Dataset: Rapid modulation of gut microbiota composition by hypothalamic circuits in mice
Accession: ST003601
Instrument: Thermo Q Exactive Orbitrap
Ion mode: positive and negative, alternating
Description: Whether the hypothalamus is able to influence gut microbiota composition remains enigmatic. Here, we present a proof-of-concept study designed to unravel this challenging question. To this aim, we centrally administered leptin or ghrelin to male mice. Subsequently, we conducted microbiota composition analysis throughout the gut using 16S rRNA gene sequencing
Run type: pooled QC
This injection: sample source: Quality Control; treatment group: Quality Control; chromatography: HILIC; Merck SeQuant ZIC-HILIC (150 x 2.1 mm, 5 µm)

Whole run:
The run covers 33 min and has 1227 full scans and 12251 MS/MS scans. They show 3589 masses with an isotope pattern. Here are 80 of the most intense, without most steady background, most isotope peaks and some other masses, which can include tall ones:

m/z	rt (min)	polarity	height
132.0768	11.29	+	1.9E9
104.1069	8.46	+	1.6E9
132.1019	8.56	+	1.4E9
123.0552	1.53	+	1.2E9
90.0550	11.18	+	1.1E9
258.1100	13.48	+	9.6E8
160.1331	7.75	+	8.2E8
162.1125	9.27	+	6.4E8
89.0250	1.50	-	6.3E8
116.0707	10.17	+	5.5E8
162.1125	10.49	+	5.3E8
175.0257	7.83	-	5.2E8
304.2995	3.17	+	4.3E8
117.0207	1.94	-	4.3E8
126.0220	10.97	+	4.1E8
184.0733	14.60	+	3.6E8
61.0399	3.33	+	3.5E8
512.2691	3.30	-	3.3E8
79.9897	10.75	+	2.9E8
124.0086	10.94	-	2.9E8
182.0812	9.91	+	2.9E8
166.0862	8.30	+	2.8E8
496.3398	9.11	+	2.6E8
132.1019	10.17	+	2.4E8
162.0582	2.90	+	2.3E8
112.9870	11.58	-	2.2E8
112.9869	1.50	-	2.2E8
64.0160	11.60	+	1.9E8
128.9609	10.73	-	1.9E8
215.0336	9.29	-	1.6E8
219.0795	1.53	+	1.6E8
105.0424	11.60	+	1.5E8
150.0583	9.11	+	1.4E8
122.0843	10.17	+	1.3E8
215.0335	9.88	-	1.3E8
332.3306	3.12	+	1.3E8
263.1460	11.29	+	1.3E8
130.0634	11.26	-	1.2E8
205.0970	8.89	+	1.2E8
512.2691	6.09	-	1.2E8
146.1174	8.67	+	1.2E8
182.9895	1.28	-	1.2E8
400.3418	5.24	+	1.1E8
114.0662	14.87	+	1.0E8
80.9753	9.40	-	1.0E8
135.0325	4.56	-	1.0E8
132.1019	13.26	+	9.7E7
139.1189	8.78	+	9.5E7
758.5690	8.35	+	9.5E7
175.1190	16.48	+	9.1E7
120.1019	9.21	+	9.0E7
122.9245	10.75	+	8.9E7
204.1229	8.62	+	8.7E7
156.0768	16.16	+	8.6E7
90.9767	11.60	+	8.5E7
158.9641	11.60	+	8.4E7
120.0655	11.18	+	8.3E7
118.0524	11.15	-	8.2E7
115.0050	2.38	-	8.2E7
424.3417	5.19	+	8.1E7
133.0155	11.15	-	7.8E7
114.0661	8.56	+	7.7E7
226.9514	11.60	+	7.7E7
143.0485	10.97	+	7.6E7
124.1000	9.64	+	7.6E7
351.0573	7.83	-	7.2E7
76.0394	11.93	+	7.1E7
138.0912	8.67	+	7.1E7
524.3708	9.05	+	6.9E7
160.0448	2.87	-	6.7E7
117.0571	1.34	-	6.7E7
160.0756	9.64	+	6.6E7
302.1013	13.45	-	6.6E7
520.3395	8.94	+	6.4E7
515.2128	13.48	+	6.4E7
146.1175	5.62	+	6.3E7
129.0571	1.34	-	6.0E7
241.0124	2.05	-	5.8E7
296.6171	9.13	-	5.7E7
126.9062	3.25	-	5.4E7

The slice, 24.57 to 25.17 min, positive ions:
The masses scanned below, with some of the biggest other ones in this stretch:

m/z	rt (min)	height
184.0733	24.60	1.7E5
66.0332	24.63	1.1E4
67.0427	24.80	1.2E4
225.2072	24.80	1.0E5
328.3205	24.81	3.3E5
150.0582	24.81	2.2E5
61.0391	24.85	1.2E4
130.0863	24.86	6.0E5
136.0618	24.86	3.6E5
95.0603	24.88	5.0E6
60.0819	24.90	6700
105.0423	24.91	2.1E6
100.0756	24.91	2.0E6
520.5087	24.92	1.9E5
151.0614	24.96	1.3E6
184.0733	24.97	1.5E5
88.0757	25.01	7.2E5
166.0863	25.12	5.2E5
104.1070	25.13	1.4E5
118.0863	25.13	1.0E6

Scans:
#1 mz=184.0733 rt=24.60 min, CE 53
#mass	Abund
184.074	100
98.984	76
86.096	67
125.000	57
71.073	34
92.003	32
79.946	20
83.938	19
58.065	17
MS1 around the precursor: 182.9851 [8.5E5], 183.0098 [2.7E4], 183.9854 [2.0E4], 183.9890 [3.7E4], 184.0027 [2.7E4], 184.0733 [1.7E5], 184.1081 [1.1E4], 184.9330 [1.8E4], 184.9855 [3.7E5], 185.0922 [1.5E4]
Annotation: [M]+ of C5H15NO4P, probably Phosphocholine, C[N+](C)(C)CCOP(=O)([O-])O.
Peak formulas, by exact mass:
58.065 C3H8N+ dimethyliminium
86.096 C5H12N+ loss of H3PO4
98.984 H4O4P+ loss of C5H11N
125.000 C2H6O4P+ loss of C3H9N
184.074 precursor
Ranked candidates for C5H14NO4P [M]+:
Phosphocholine, C[N+](C)(C)CCOP(=O)([O-])O: 90%
none of these: 10%

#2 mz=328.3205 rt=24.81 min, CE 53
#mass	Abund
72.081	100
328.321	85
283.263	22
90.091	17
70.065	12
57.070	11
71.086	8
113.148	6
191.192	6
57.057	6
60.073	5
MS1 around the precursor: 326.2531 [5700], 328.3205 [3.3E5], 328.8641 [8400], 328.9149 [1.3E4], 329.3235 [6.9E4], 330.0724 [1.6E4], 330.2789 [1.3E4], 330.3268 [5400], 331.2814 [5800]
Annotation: Likely formula C20H41NO2 ([M+H]+, ion C20H42NO2+).
Peak formulas, by exact mass:
57.070 C4H9+
70.065 C4H8N+
71.086 C5H11+
72.081 C4H10N+
90.091 C4H12NO+
283.263 C18H35O2+ loss of C2H7N
328.321 precursor
Ranked candidates for C20H41NO2 [M+H]+:
2-(dimethylamino)ethyl hexadecanoate, CCCCCCCCCCCCCCCC(=O)OCCN(C)C: 16%
1-(dimethylamino)ethyl hexadecanoate, CCCCCCCCCCCCCCCC(=O)OC(C)N(C)C: 9%
none of these: 75%

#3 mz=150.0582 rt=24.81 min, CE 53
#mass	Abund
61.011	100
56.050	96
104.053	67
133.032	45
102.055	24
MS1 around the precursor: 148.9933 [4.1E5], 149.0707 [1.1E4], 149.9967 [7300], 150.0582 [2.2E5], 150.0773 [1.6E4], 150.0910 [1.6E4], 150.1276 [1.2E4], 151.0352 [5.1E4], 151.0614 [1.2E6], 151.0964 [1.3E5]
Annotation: [M+H]+, C5H11NO2S, CSCCC(N)C(=O)O, Methionine [level 2].
Peak formulas, by exact mass:
56.050 C3H6N+ loss of C2H6O2S
61.011 C2H5S+ loss of C3H7NO2
102.055 C4H8NO2+ loss of CH4S
104.053 C4H10NS+ loss of CH2O2
133.032 C5H9O2S+ loss of NH3

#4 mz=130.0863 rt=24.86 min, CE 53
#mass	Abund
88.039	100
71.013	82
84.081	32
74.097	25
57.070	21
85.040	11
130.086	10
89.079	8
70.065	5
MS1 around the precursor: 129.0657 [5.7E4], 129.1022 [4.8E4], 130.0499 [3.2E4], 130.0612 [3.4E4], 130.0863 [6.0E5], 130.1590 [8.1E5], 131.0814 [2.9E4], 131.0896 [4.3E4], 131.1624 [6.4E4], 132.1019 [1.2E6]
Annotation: Likely formula C6H11NO2 ([M+H]+, ion C6H12NO2+).
Peak formulas, by exact mass:
57.070 C4H9+ loss of C2H3NO2
70.065 C4H8N+ loss of C2H4O2
71.013 C3H3O2+ loss of C3H9N
74.097 C4H12N+ loss of C2O2
84.081 C5H10N+ loss of CH2O2
88.039 C3H6NO2+ loss of C3H6
130.086 precursor
Ranked candidates for C6H11NO2 [M+H]+:
CC(C)NC(=O)C=CO (in silico): 9%
3-propoxyprop-2-enamide, CCCOC=CC(N)=O: 3%
3-hydroxy-N-propylprop-2-enamide, CCCNC(=O)C=CO: 3%
none of these: 85%

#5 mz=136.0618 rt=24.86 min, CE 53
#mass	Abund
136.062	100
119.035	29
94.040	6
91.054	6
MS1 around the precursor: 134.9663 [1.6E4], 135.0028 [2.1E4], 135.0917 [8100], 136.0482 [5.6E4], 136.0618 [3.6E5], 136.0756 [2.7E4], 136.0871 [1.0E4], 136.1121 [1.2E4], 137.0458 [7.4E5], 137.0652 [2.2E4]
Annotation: The ion is C5H6N5+.
Peak formulas, by exact mass:
94.040 C4H4N3+ loss of CH2N2
119.035 C5H3N4+ loss of NH3
136.062 precursor

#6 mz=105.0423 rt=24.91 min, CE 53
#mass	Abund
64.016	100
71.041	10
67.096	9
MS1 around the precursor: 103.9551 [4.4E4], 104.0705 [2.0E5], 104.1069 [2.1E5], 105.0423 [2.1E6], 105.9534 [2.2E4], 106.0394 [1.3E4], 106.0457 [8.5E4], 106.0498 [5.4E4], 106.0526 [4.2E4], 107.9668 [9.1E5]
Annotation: The ion is C4H6N2Na+. This ion alone may not settle the call.
Peak formulas, by exact mass:
64.016 C2H3NNa+ loss of C2H3N

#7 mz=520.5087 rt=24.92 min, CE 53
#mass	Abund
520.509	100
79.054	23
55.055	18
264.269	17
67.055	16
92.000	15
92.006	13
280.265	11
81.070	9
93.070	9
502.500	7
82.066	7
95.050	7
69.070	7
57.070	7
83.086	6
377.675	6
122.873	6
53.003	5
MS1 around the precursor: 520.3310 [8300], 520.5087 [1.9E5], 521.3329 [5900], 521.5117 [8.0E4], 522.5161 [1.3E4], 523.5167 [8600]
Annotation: Lipid: Cer 18:1;O2/16:0 (C34H67NO3, [M+H-H2O]+).
Peak formulas, by exact mass:
53.003 C3HO+
55.055 C4H7+
57.070 C4H9+
67.055 C5H7+
69.070 C5H9+
79.054 C6H7+
81.070 C6H9+
82.066 C5H8N+
83.086 C6H11+
93.070 C7H9+
95.050 C6H7O+
264.269 C18H34N+
502.500 C34H64NO+ loss of H2O
520.509 precursor

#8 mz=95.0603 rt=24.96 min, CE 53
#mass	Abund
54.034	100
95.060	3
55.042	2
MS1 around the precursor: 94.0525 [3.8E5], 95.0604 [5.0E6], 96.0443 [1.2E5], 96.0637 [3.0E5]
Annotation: The ion is C5H7N2+.
Peak formulas, by exact mass:
54.034 C3H4N+ loss of C2H3N
95.060 precursor

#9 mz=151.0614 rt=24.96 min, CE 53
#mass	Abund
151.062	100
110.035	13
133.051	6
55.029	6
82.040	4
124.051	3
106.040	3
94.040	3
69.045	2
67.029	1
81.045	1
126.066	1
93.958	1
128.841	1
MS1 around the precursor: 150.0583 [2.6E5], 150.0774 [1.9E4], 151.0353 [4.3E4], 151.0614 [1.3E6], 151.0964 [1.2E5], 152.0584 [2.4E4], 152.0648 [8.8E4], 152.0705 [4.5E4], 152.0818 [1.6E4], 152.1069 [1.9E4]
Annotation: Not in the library, but it fragments like Hypoxanthine (O=c1[nH]cnc2[nH]cnc12) offset by +14.0157 = +CH2. That gives C6H6N4O ([M+H]+). The scaffold is a hypothesis.
Peak formulas, by exact mass:
55.029 C2H3N2+ loss of C4H4N2O
67.029 C3H3N2+ loss of C3H4N2O
69.045 C3H5N2+ loss of C3H2N2O
81.045 C4H5N2+ loss of C2H2N2O
82.040 C3H4N3+ loss of C3H3NO
94.040 C4H4N3+ loss of C2H3NO
106.040 C5H4N3+ loss of CH3NO
110.035 C4H4N3O+ loss of C2H3N
124.051 C5H6N3O+ loss of HCN
133.051 C6H5N4+ loss of H2O
151.062 precursor

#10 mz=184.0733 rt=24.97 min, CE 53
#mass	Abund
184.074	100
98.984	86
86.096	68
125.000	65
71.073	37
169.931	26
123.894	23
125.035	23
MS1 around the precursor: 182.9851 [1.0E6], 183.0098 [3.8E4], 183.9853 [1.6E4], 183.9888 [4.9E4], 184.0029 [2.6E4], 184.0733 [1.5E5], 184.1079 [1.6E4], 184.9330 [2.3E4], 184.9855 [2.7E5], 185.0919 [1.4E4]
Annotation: The ion is C5H15NO4P+.
Peak formulas, by exact mass:
86.096 C5H12N+ loss of H3PO4
98.984 H4O4P+ loss of C5H11N
125.000 C2H6O4P+ loss of C3H9N
184.074 precursor
Ranked candidates for C5H14NO4P [M]+:
Phosphocholine, C[N+](C)(C)CCOP(=O)([O-])O: 15%
none of these: 85%

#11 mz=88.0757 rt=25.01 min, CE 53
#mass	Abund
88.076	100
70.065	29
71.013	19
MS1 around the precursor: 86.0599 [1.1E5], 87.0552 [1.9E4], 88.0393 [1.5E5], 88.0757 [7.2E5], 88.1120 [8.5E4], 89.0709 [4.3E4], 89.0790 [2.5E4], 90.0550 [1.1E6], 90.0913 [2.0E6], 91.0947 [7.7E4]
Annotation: Likely formula C4H9NO ([M+H]+, ion C4H10NO+).
Peak formulas, by exact mass:
70.065 C4H8N+ loss of H2O
88.076 precursor
Ranked candidates for C4H9NO [M+H]+:
2-(1-Aziridinyl)ethanol, OCCN1CC1: 15%
pyrrolidin-3-ol, OC1CCNC1: 6%
Morpholine, C1COCCN1: 6%
3-aminobutan-2-one, CC(=O)C(C)N: 4%
none of these: 69%

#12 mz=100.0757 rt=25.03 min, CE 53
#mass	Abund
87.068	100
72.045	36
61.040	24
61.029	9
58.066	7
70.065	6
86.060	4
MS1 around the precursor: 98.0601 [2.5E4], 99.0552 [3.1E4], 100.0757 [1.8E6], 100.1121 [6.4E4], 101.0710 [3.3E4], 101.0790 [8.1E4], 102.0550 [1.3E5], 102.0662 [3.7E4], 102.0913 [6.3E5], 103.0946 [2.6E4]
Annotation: The ion is C5H10NO+.
Peak formulas, by exact mass:
58.066 C3H8N+ loss of C2H2O
70.065 C4H8N+ loss of CH2O
72.045 C3H6NO+ loss of C2H4

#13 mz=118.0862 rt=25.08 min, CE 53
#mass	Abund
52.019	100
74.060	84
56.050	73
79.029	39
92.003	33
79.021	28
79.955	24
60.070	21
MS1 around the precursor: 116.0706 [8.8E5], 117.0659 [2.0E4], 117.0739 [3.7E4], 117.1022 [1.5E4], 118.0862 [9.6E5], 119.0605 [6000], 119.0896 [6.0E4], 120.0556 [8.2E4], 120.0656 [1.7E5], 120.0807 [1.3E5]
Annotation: The ion is C5H12NO2+.
Peak formulas, by exact mass:
52.019 C3H2N+
56.050 C3H6N+ loss of C2H6O2
74.060 C3H8NO+ loss of C2H4O

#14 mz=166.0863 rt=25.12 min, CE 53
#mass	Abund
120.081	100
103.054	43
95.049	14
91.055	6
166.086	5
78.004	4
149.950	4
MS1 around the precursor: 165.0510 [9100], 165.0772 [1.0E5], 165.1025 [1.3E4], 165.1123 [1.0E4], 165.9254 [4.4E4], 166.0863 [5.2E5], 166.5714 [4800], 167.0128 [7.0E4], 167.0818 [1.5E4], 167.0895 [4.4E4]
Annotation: C9H11NO2, seen as [M+H]+; assigned to Phenylalanine, NC(Cc1ccccc1)C(=O)O. Class: Carboxylic acids and derivatives.
Peak formulas, by exact mass:
91.055 C7H7+ benzyl/tropylium
95.049 C6H7O+ loss of C3H5NO
103.054 C8H7+ loss of CH5NO2
120.081 C8H10N+ phenylalanine immonium
166.086 precursor
Ranked candidates for C9H11NO2 [M+H]+:
Phenylalanine, NC(Cc1ccccc1)C(=O)O: 95%
none of these: 5%

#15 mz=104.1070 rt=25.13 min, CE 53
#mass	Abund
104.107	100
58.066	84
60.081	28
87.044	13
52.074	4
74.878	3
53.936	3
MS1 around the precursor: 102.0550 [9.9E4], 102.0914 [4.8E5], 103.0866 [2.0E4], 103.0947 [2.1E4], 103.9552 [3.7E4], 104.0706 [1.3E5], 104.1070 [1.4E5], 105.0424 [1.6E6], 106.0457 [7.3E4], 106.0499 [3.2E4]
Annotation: The ion is C5H14NO+. Class: Organonitrogen compounds.
Peak formulas, by exact mass:
58.066 C3H8N+ loss of C2H6O
60.081 C3H10N+ loss of C2H4O
104.107 precursor

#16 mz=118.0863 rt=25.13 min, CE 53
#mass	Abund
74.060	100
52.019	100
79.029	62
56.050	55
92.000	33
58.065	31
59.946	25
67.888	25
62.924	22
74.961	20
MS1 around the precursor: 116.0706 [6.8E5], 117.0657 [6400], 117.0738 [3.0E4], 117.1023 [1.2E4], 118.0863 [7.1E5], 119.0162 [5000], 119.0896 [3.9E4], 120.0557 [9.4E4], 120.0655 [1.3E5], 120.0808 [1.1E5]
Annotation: The ion is C5H12NO2+.
Peak formulas, by exact mass:
52.019 C3H2N+
56.050 C3H6N+ loss of C2H6O2
58.065 C3H8N+ loss of C2H4O2
74.060 C3H8NO+ loss of C2H4O

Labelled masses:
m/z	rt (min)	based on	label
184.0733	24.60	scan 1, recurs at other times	likely Phosphocholine, C5H15NO4P [M]+ (perhaps background, or a peak's tail)
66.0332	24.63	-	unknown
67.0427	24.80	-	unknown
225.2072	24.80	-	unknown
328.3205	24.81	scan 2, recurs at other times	probably C20H41NO2 [M+H]+ (perhaps background, or a peak's tail)
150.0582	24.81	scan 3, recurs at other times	putatively Methionine, C5H11NO2S [M+H]+ (perhaps background, or a peak's tail)
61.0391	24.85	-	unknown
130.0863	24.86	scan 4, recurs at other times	probably C6H11NO2 [M+H]+ (perhaps background, or a peak's tail)
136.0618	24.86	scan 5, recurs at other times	C5H6N5+ (perhaps background, or a peak's tail)
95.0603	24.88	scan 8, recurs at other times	C5H7N2+ (perhaps background, or a peak's tail)
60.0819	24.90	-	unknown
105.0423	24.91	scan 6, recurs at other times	probably C4H6N2Na+ (perhaps background, or a peak's tail)
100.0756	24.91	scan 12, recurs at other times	C5H10NO+ (perhaps background, or a peak's tail)
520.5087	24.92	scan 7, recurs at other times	Cer 18:1;O2/16:0, C34H67NO3 [M+H-H2O]+ (perhaps background, or a peak's tail)
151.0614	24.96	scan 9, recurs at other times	probably C6H6N4O [M+H]+ (perhaps background, or a peak's tail)
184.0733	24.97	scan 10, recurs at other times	C5H15NO4P+ (perhaps background, or a peak's tail)
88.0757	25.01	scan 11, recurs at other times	probably C4H9NO [M+H]+ (perhaps background, or a peak's tail)
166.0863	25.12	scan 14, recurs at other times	Phenylalanine, C9H11NO2 [M+H]+ (perhaps background, or a peak's tail)
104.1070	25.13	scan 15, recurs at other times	C5H14NO+ (perhaps background, or a peak's tail)
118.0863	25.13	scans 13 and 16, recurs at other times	C5H12NO2+ (perhaps background, or a peak's tail)